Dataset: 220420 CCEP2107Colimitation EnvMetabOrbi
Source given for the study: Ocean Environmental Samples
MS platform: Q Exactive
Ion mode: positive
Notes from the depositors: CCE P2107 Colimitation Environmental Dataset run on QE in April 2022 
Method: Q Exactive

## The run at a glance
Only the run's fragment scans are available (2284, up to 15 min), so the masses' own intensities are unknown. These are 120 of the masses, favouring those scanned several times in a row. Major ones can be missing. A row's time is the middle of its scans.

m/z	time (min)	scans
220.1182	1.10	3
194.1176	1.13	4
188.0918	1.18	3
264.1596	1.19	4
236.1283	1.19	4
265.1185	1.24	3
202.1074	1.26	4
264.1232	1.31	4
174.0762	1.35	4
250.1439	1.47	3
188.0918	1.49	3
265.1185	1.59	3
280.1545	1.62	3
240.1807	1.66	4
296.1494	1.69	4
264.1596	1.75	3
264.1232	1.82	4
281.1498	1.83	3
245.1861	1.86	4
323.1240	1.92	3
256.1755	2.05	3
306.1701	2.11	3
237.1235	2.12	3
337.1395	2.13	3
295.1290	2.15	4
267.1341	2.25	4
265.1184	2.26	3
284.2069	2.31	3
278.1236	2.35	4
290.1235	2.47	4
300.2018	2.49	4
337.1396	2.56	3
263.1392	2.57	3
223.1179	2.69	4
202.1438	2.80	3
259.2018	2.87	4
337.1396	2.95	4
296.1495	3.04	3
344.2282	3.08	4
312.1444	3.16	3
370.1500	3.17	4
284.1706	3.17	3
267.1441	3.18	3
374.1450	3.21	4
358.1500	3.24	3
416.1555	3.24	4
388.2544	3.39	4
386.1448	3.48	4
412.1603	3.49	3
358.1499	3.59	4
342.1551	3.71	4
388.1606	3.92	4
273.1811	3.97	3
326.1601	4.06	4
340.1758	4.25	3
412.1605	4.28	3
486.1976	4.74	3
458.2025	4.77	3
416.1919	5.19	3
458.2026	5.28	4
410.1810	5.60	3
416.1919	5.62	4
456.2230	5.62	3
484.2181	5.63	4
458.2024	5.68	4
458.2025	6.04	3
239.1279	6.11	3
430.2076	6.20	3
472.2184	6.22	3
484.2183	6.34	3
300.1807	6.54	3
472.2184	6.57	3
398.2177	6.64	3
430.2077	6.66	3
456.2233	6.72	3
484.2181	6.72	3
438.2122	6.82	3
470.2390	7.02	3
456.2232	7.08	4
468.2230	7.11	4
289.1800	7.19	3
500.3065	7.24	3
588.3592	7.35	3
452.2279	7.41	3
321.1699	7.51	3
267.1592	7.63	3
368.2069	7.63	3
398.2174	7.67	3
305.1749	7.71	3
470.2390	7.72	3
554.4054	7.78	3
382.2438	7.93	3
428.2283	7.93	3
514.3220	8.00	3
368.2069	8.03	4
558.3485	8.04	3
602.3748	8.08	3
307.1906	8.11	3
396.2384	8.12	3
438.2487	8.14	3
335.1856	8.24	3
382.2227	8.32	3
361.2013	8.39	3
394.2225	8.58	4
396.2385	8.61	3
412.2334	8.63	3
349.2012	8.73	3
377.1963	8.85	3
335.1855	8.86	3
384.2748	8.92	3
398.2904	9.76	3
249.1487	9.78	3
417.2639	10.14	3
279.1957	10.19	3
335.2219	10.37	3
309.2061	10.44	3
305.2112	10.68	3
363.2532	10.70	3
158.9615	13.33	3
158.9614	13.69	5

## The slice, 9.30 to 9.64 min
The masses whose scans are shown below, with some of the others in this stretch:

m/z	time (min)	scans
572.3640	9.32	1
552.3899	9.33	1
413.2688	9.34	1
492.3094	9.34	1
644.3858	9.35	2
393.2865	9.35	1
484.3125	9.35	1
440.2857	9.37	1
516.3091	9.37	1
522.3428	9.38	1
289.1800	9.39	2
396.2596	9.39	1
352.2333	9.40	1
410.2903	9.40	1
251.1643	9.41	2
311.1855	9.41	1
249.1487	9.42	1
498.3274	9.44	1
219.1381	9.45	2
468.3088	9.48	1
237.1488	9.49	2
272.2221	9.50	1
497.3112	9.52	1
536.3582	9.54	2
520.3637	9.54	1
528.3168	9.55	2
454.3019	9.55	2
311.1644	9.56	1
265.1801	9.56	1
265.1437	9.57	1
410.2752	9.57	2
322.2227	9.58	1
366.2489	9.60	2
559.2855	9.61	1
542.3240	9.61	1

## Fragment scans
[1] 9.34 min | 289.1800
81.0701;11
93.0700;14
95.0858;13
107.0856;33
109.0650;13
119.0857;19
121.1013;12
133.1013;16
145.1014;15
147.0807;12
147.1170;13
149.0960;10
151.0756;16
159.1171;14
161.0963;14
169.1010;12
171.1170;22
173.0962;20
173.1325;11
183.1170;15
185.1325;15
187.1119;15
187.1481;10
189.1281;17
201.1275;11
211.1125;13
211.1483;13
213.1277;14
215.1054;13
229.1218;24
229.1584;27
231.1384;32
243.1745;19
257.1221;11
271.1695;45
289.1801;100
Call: The ion is C18H25O3+.
Assigned peaks: 81.0701 C6H9+ | 93.0700 C7H9+ (loss of C11H16O3) | 95.0858 C7H11+ (loss of C11H14O3) | 107.0856 C8H11+ (loss of C10H14O3) | 109.0650 C7H9O+ (loss of C11H16O2) | 119.0857 C9H11+ (loss of C9H14O3) | 121.1013 C9H13+ (loss of C9H12O3) | 133.1013 C10H13+ (loss of C8H12O3) | 145.1014 C11H13+ (loss of C7H12O3) | 147.0807 C10H11O+ (loss of C8H14O2) | 147.1170 C11H15+ (loss of C7H10O3) | 149.0960 C10H13O+ (loss of C8H12O2) | 151.0756 C9H11O2+ (loss of C9H14O) | 159.1171 C12H15+ (loss of C6H10O3) | 161.0963 C11H13O+ (loss of C7H12O2) | 169.1010 C13H13+ (loss of C5H12O3) | 171.1170 C13H15+ (loss of C5H10O3) | 173.0962 C12H13O+ (loss of C6H12O2) | 173.1325 C13H17+ (loss of C5H8O3) | 183.1170 C14H15+ (loss of C4H10O3) | 185.1325 C14H17+ (loss of C4H8O3) | 187.1119 C13H15O+ (loss of C5H10O2) | 187.1481 C14H19+ (loss of C4H6O3) | 189.1281 C13H17O+ (loss of C5H8O2) | 201.1275 C14H17O+ (loss of C4H8O2) | 211.1125 C15H15O+ | 211.1483 C16H19+ (loss of C2H6O3) | 213.1277 C15H17O+ (loss of C3H8O2) | 229.1218 C15H17O2+ (loss of C3H8O) | 229.1584 C16H21O+ (loss of C2H4O2) | 231.1384 C15H19O2+ (loss of C3H6O) | 243.1745 C17H23O+ (loss of CH2O2) | 271.1695 C18H23O2+ (loss of H2O) | 289.1801 precursor

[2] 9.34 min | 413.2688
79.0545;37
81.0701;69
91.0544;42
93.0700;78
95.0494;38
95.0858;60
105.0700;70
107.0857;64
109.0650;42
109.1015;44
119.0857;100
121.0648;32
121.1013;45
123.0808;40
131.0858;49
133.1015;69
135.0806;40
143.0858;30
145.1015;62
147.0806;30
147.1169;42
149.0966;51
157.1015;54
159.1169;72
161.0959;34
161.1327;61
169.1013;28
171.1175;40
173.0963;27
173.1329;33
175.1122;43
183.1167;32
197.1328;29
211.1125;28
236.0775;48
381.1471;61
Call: Likely formula C26H36O4 ([M+H]+, ion C26H37O4+).
Assigned peaks: 79.0545 C6H7+ | 81.0701 C6H9+ | 91.0544 C7H7+ | 93.0700 C7H9+ | 95.0494 C6H7O+ | 95.0858 C7H11+ | 105.0700 C8H9+ | 107.0857 C8H11+ | 109.0650 C7H9O+ | 109.1015 C8H13+ | 119.0857 C9H11+ | 121.0648 C8H9O+ | 121.1013 C9H13+ | 123.0808 C8H11O+ | 131.0858 C10H11+ | 133.1015 C10H13+ | 135.0806 C9H11O+ | 143.0858 C11H11+ | 145.1015 C11H13+ | 147.0806 C10H11O+ | 147.1169 C11H15+ | 149.0966 C10H13O+ | 157.1015 C12H13+ | 159.1169 C12H15+ | 161.0959 C11H13O+ | 161.1327 C12H17+ | 169.1013 C13H13+ | 171.1175 C13H15+ | 173.0963 C12H13O+ | 173.1329 C13H17+ | 175.1122 C12H15O+ | 183.1167 C14H15+ | 197.1328 C15H17+ | 211.1125 C15H15O+

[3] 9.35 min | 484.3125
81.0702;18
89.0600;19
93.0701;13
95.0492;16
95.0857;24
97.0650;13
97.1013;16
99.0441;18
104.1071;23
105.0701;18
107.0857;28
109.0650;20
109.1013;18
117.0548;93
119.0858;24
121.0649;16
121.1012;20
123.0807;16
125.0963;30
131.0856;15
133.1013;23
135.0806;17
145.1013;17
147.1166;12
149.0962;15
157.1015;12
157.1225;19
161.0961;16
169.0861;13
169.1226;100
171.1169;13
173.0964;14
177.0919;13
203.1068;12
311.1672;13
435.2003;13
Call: The ion is C22H46NO10+.
Assigned peaks: 81.0702 C6H9+ | 89.0600 C4H9O2+ | 93.0701 C7H9+ | 95.0492 C6H7O+ | 95.0857 C7H11+ | 97.0650 C6H9O+ | 97.1013 C7H13+ | 99.0441 C5H7O2+ | 105.0701 C8H9+ | 107.0857 C8H11+ | 109.0650 C7H9O+ | 109.1013 C8H13+ | 117.0548 C5H9O3+ | 119.0858 C9H11+ | 121.0649 C8H9O+ | 121.1012 C9H13+ | 123.0807 C8H11O+ | 125.0963 C8H13O+ | 131.0856 C10H11+ | 133.1013 C10H13+ | 135.0806 C9H11O+ | 145.1013 C11H13+ | 147.1166 C11H15+ | 149.0962 C10H13O+ | 157.1015 C12H13+ | 157.1225 C9H17O2+ | 161.0961 C11H13O+ | 169.0861 C9H13O3+ | 169.1226 C10H17O2+ | 171.1169 C13H15+ | 173.0964 C12H13O+ | 177.0919 C11H13O2+ | 203.1068 C13H15O2+

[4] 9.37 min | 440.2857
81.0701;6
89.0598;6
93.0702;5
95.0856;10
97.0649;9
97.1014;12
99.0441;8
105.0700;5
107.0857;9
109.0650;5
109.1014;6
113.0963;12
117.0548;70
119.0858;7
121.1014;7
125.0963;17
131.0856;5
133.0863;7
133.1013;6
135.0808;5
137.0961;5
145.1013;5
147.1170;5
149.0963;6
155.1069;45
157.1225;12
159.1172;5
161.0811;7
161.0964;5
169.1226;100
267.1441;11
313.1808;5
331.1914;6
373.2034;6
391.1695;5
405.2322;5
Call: Likely formula C20H38O9 ([M+NH4]+, ion C20H42NO9+).
Assigned peaks: 81.0701 C6H9+ | 89.0598 C4H9O2+ | 93.0702 C7H9+ | 95.0856 C7H11+ | 97.0649 C6H9O+ | 97.1014 C7H13+ | 99.0441 C5H7O2+ | 105.0700 C8H9+ | 107.0857 C8H11+ | 109.0650 C7H9O+ | 109.1014 C8H13+ | 113.0963 C7H13O+ | 117.0548 C5H9O3+ | 119.0858 C9H11+ | 121.1014 C9H13+ | 125.0963 C8H13O+ | 131.0856 C10H11+ | 133.0863 C6H13O3+ | 133.1013 C10H13+ | 135.0808 C9H11O+ | 137.0961 C9H13O+ | 145.1013 C11H13+ | 147.1170 C11H15+ | 149.0963 C10H13O+ | 155.1069 C9H15O2+ | 157.1225 C9H17O2+ | 159.1172 C12H15+ | 161.0811 C7H13O4+ | 161.0964 C11H13O+ | 169.1226 C10H17O2+ | 267.1441 C11H23O7+ (loss of C9H19NO2)

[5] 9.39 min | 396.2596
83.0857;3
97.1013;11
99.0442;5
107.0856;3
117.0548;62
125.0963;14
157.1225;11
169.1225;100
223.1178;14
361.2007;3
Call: Likely formula C18H34O8 ([M+NH4]+, ion C18H38NO8+).
Assigned peaks: 97.1013 C7H13+ | 99.0442 C5H7O2+ | 117.0548 C5H9O3+ | 125.0963 C8H13O+ | 157.1225 C9H17O2+ | 169.1225 C10H17O2+ | 223.1178 C9H19O6+ (loss of C9H19NO2)

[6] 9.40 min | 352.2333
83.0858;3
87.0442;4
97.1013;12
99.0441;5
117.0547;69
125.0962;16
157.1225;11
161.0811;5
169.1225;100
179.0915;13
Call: Likely formula C16H30O7 ([M+NH4]+, ion C16H34NO7+).
Assigned peaks: 97.1013 C7H13+ | 99.0441 C5H7O2+ | 117.0547 C5H9O3+ | 125.0962 C8H13O+ | 157.1225 C9H17O2+ (loss of C7H17NO5) | 161.0811 C7H13O4+ (loss of C9H21NO3) | 169.1225 C10H17O2+ | 179.0915 C7H15O5+ (loss of C9H19NO2)

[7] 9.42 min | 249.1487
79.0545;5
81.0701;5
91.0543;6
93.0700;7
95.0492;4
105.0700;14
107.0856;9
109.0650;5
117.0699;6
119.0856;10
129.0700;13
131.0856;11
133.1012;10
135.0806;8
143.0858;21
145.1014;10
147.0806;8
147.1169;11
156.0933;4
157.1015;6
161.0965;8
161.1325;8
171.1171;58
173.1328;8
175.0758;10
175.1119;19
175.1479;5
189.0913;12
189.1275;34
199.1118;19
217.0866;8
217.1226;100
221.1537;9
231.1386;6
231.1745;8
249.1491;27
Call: The ion is C15H21O3+.
Assigned peaks: 79.0545 C6H7+ (loss of C9H14O3) | 81.0701 C6H9+ (loss of C9H12O3) | 91.0543 C7H7+ (loss of C8H14O3) | 93.0700 C7H9+ (loss of C8H12O3) | 95.0492 C6H7O+ (loss of C9H14O2) | 105.0700 C8H9+ (loss of C7H12O3) | 107.0856 C8H11+ (loss of C7H10O3) | 109.0650 C7H9O+ (loss of C8H12O2) | 117.0699 C9H9+ (loss of C6H12O3) | 119.0856 C9H11+ (loss of C6H10O3) | 129.0700 C10H9+ (loss of C5H12O3) | 131.0856 C10H11+ (loss of C5H10O3) | 133.1012 C10H13+ (loss of C5H8O3) | 135.0806 C9H11O+ (loss of C6H10O2) | 143.0858 C11H11+ (loss of C4H10O3) | 145.1014 C11H13+ (loss of C4H8O3) | 147.0806 C10H11O+ (loss of C5H10O2) | 147.1169 C11H15+ (loss of C4H6O3) | 157.1015 C12H13+ (loss of C3H8O3) | 161.0965 C11H13O+ (loss of C4H8O2) | 161.1325 C12H17+ (loss of C3H4O3) | 171.1171 C13H15+ (loss of C2H6O3) | 173.1328 C13H17+ (loss of C2H4O3) | 175.0758 C11H11O2+ (loss of C4H10O) | 175.1119 C12H15O+ (loss of C3H6O2) | 175.1479 C13H19+ (loss of C2H2O3) | 189.0913 C12H13O2+ (loss of C3H8O) | 189.1275 C13H17O+ (loss of C2H4O2) | 199.1118 C14H15O+ | 217.1226 C14H17O2+ (loss of CH4O) | 221.1537 C14H21O2+ (loss of CO) | 231.1386 C15H19O2+ (loss of H2O) | 249.1491 precursor

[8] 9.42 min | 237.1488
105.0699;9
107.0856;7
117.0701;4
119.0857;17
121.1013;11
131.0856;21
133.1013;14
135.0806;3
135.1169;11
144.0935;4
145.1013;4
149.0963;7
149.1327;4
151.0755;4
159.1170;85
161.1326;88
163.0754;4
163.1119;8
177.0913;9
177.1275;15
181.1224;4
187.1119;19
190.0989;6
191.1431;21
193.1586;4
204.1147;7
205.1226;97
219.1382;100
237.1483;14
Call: Likely formula C14H20O3 ([M+H]+, ion C14H21O3+).
Assigned peaks: 105.0699 C8H9+ (loss of C6H12O3) | 107.0856 C8H11+ (loss of C6H10O3) | 119.0857 C9H11+ (loss of C5H10O3) | 121.1013 C9H13+ (loss of C5H8O3) | 131.0856 C10H11+ (loss of C4H10O3) | 133.1013 C10H13+ (loss of C4H8O3) | 135.1169 C10H15+ (loss of C4H6O3) | 149.0963 C10H13O+ (loss of C4H8O2) | 159.1170 C12H15+ (loss of C2H6O3) | 161.1326 C12H17+ (loss of C2H4O3) | 163.1119 C11H15O+ (loss of C3H6O2) | 177.0913 C11H13O2+ (loss of C3H8O) | 177.1275 C12H17O+ (loss of C2H4O2) | 187.1119 C13H15O+ | 191.1431 C13H19O+ (loss of CH2O2) | 205.1226 C13H17O2+ (loss of CH4O) | 219.1382 C14H19O2+ (loss of H2O) | 237.1483 precursor

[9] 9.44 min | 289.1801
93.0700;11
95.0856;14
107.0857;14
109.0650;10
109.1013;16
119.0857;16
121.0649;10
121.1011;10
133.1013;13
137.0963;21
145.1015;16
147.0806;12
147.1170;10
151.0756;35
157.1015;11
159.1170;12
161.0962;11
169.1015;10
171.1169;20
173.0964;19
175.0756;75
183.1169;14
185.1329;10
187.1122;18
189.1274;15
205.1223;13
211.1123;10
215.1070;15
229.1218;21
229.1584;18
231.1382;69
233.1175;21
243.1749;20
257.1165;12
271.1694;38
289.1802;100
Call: The ion is C18H25O3+. Possibly formed in the source.
Assigned peaks: 93.0700 C7H9+ (loss of C11H16O3) | 95.0856 C7H11+ (loss of C11H14O3) | 107.0857 C8H11+ (loss of C10H14O3) | 109.0650 C7H9O+ (loss of C11H16O2) | 109.1013 C8H13+ (loss of C10H12O3) | 119.0857 C9H11+ (loss of C9H14O3) | 121.0649 C8H9O+ (loss of C10H16O2) | 121.1011 C9H13+ (loss of C9H12O3) | 133.1013 C10H13+ (loss of C8H12O3) | 137.0963 C9H13O+ (loss of C9H12O2) | 145.1015 C11H13+ (loss of C7H12O3) | 147.0806 C10H11O+ (loss of C8H14O2) | 147.1170 C11H15+ (loss of C7H10O3) | 151.0756 C9H11O2+ (loss of C9H14O) | 157.1015 C12H13+ (loss of C6H12O3) | 159.1170 C12H15+ (loss of C6H10O3) | 161.0962 C11H13O+ (loss of C7H12O2) | 169.1015 C13H13+ (loss of C5H12O3) | 171.1169 C13H15+ (loss of C5H10O3) | 173.0964 C12H13O+ (loss of C6H12O2) | 175.0756 C11H11O2+ (loss of C7H14O) | 183.1169 C14H15+ (loss of C4H10O3) | 185.1329 C14H17+ (loss of C4H8O3) | 187.1122 C13H15O+ (loss of C5H10O2) | 189.1274 C13H17O+ (loss of C5H8O2) | 205.1223 C13H17O2+ (loss of C5H8O) | 211.1123 C15H15O+ | 215.1070 C14H15O2+ (loss of C4H10O) | 229.1218 C15H17O2+ (loss of C3H8O) | 229.1584 C16H21O+ (loss of C2H4O2) | 231.1382 C15H19O2+ (loss of C3H6O) | 233.1175 C14H17O3+ (loss of C4H8) | 243.1749 C17H23O+ (loss of CH2O2) | 271.1694 C18H23O2+ (loss of H2O) | 289.1802 precursor

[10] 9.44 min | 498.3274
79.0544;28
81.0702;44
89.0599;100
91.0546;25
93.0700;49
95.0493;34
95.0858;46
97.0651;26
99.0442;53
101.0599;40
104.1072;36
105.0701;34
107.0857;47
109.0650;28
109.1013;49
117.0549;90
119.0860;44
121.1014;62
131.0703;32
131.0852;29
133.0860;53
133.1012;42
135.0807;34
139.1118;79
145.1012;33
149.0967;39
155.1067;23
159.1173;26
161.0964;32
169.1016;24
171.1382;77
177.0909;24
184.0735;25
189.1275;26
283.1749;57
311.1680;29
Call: Tentative composition C23H48NO10+.
Assigned peaks: 79.0544 C6H7+ | 81.0702 C6H9+ | 89.0599 C4H9O2+ | 91.0546 C7H7+ | 93.0700 C7H9+ | 95.0493 C6H7O+ | 95.0858 C7H11+ | 97.0651 C6H9O+ | 99.0442 C5H7O2+ | 101.0599 C5H9O2+ | 104.1072 C5H14NO+ | 105.0701 C8H9+ | 107.0857 C8H11+ | 109.0650 C7H9O+ | 109.1013 C8H13+ | 117.0549 C5H9O3+ | 119.0860 C9H11+ | 121.1014 C9H13+ | 131.0703 C6H11O3+ | 131.0852 C10H11+ | 133.0860 C6H13O3+ | 133.1012 C10H13+ | 135.0807 C9H11O+ | 139.1118 C9H15O+ | 145.1012 C11H13+ | 149.0967 C10H13O+ | 155.1067 C9H15O2+ | 159.1173 C12H15+ | 161.0964 C11H13O+ | 169.1016 C13H13+ | 171.1382 C10H19O2+ | 177.0909 C11H13O2+ | 189.1275 C13H17O+ | 283.1749 C12H27O7+

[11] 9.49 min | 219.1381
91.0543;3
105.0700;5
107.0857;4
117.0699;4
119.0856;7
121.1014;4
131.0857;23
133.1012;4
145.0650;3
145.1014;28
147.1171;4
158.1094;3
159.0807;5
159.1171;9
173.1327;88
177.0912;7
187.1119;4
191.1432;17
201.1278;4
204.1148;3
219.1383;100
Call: The ion is C14H19O2+.
Assigned peaks: 105.0700 C8H9+ (loss of C6H10O2) | 107.0857 C8H11+ (loss of C6H8O2) | 117.0699 C9H9+ (loss of C5H10O2) | 119.0856 C9H11+ (loss of C5H8O2) | 121.1014 C9H13+ (loss of C5H6O2) | 131.0857 C10H11+ (loss of C4H8O2) | 133.1012 C10H13+ (loss of C4H6O2) | 145.1014 C11H13+ (loss of C3H6O2) | 147.1171 C11H15+ (loss of C3H4O2) | 159.0807 C11H11O+ (loss of C3H8O) | 159.1171 C12H15+ (loss of C2H4O2) | 173.1327 C13H17+ (loss of CH2O2) | 177.0912 C11H13O2+ (loss of C3H6) | 187.1119 C13H15O+ (loss of CH4O) | 191.1432 C13H19O+ (loss of CO) | 201.1278 C14H17O+ (loss of H2O) | 219.1383 precursor

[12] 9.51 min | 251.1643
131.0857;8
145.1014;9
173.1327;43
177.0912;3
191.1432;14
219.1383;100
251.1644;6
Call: Likely formula C15H22O3 ([M+H]+, ion C15H23O3+).
Assigned peaks: 131.0857 C10H11+ (loss of C5H12O3) | 145.1014 C11H13+ (loss of C4H10O3) | 173.1327 C13H17+ (loss of C2H6O3) | 191.1432 C13H19O+ (loss of C2H4O2) | 219.1383 C14H19O2+ (loss of CH4O) | 251.1644 precursor
Candidates for C15H22O3 [M+H]+, with the chance of each: C=C1C2CCC(C)(C)C1CCC(=O)C2C(=O)OC, p=0.06 | 3-(2-adamantyl)-2-(methoxymethyl)prop-2-enoic acid, COCC(=CC1C2CC3CC(C2)CC1C3)C(=O)O, p=0.04 | not listed, p=0.90

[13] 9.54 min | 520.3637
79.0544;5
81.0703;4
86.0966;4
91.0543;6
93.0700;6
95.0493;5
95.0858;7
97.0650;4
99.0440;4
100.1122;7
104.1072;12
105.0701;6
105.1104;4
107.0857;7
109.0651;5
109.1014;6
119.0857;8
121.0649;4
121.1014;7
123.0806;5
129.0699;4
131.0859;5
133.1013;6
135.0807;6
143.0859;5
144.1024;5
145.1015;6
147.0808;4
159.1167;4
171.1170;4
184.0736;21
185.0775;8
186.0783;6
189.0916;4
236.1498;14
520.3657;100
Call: LDGTS 20:5, C30H49NO6, [M+H]+; lyso-DGTS or lyso-DGTA betaine lipid by its class-specific fragments.
Assigned peaks: 79.0544 C6H7+ | 81.0703 C6H9+ | 91.0543 C7H7+ | 93.0700 C7H9+ | 95.0493 C6H7O+ | 95.0858 C7H11+ | 97.0650 C6H9O+ | 99.0440 C5H7O2+ | 100.1122 C6H14N+ | 105.0701 C8H9+ | 107.0857 C8H11+ | 109.0651 C7H9O+ | 109.1014 C8H13+ | 119.0857 C9H11+ | 121.0649 C8H9O+ | 121.1014 C9H13+ | 123.0806 C8H11O+ | 129.0699 C10H9+ | 131.0859 C10H11+ | 133.1013 C10H13+ | 135.0807 C9H11O+ | 143.0859 C11H11+ | 144.1024 C7H14NO2+ | 145.1015 C11H13+ | 147.0808 C10H11O+ | 159.1167 C12H15+ | 171.1170 C13H15+ | 189.0916 C12H13O2+ | 236.1498 C10H22NO5+ | 520.3657 precursor

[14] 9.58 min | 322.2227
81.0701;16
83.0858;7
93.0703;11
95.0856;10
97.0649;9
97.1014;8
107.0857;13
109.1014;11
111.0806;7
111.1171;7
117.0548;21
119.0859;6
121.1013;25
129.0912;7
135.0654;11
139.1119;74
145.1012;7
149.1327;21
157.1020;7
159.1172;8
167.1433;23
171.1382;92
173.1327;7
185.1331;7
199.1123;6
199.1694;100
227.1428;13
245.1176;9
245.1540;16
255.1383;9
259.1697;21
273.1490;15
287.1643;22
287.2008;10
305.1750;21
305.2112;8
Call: Likely formula C15H28O6 ([M+NH4]+, ion C15H32NO6+).
Assigned peaks: 81.0701 C6H9+ | 83.0858 C6H11+ | 93.0703 C7H9+ | 95.0856 C7H11+ | 97.0649 C6H9O+ | 97.1014 C7H13+ | 107.0857 C8H11+ | 109.1014 C8H13+ | 111.0806 C7H11O+ | 111.1171 C8H15+ | 117.0548 C5H9O3+ | 119.0859 C9H11+ | 121.1013 C9H13+ | 129.0912 C7H13O2+ (loss of C8H19NO4) | 135.0654 C5H11O4+ (loss of C10H21NO2) | 139.1119 C9H15O+ | 145.1012 C11H13+ | 149.1327 C11H17+ | 157.1020 C12H13+ | 159.1172 C12H15+ | 167.1433 C11H19O+ | 171.1382 C10H19O2+ (loss of C5H13NO4) | 173.1327 C13H17+ | 199.1694 C12H23O2+ (loss of C3H9NO4)

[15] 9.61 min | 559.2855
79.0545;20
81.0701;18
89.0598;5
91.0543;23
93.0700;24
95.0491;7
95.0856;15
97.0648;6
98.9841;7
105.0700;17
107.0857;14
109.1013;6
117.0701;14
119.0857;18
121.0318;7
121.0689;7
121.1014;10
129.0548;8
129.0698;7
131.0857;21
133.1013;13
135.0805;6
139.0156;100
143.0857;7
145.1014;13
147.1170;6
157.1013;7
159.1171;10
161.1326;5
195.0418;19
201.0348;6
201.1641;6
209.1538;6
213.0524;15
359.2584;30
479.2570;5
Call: Tentative composition C28H48O7PS+.
Assigned peaks: 79.0545 C6H7+ | 81.0701 C6H9+ | 91.0543 C7H7+ | 93.0700 C7H9+ | 95.0491 C6H7O+ | 95.0856 C7H11+ | 97.0648 C6H9O+ | 98.9841 H4O4P+ | 105.0700 C8H9+ | 107.0857 C8H11+ | 109.1013 C8H13+ | 117.0701 C9H9+ | 119.0857 C9H11+ | 121.0318 C4H9O2S+ | 121.0689 C5H13OS+ | 121.1014 C9H13+ | 129.0548 C6H9O3+ | 129.0698 C10H9+ | 131.0857 C10H11+ | 133.1013 C10H13+ | 135.0805 C9H11O+ | 139.0156 C3H8O4P+ | 143.0857 C11H11+ | 145.1014 C11H13+ | 147.1170 C11H15+ | 157.1013 C12H13+ | 159.1171 C12H15+ | 161.1326 C12H17+ | 195.0418 C6H12O5P+ | 201.0348 C5H14O4PS+ | 201.1641 C15H21+ | 209.1538 C13H21O2+ | 213.0524 C6H14O6P+ | 359.2584 C23H35O3+ | 479.2570 C26H40O6P+

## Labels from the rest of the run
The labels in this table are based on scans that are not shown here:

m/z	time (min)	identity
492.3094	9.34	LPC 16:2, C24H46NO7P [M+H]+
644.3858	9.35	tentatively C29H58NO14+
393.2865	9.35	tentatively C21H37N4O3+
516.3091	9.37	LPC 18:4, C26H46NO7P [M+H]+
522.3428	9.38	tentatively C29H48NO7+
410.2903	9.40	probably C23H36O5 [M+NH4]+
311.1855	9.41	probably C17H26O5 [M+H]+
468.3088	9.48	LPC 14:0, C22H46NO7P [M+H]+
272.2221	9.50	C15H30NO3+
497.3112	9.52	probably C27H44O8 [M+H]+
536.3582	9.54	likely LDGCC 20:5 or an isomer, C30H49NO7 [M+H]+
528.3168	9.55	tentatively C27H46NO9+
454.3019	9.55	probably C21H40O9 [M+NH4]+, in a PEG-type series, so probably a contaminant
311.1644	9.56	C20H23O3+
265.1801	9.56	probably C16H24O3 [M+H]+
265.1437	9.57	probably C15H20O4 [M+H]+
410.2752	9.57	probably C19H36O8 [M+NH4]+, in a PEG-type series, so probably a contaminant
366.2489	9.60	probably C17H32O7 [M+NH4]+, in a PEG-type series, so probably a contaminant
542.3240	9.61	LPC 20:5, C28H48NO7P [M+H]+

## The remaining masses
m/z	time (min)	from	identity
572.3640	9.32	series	likely a PEG-type polymer or detergent, in a series 44.026 Da apart in neutral mass
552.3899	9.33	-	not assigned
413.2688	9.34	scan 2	probably C26H36O4 [M+H]+
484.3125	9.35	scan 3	C22H46NO10+, in a PEG-type series, so probably a contaminant
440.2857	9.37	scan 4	probably C20H38O9 [M+NH4]+, in a PEG-type series, so probably a contaminant
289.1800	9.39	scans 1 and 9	C18H25O3+
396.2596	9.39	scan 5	probably C18H34O8 [M+NH4]+, in a PEG-type series, so probably a contaminant
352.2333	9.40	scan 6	probably C16H30O7 [M+NH4]+, in a PEG-type series, so probably a contaminant
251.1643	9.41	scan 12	probably C15H22O3 [M+H]+
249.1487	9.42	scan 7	C15H21O3+
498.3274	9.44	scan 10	tentatively C23H48NO10+, in a PEG-type series, so probably a contaminant
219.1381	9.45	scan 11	C14H19O2+
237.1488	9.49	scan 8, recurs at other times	probably C14H20O3 [M+H]+ (perhaps background, or a peak's tail)
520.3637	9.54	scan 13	LDGTS 20:5, C30H49NO6 [M+H]+
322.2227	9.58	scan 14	probably C15H28O6 [M+NH4]+, in a PEG-type series, so probably a contaminant
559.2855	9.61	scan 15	tentatively C28H48O7PS+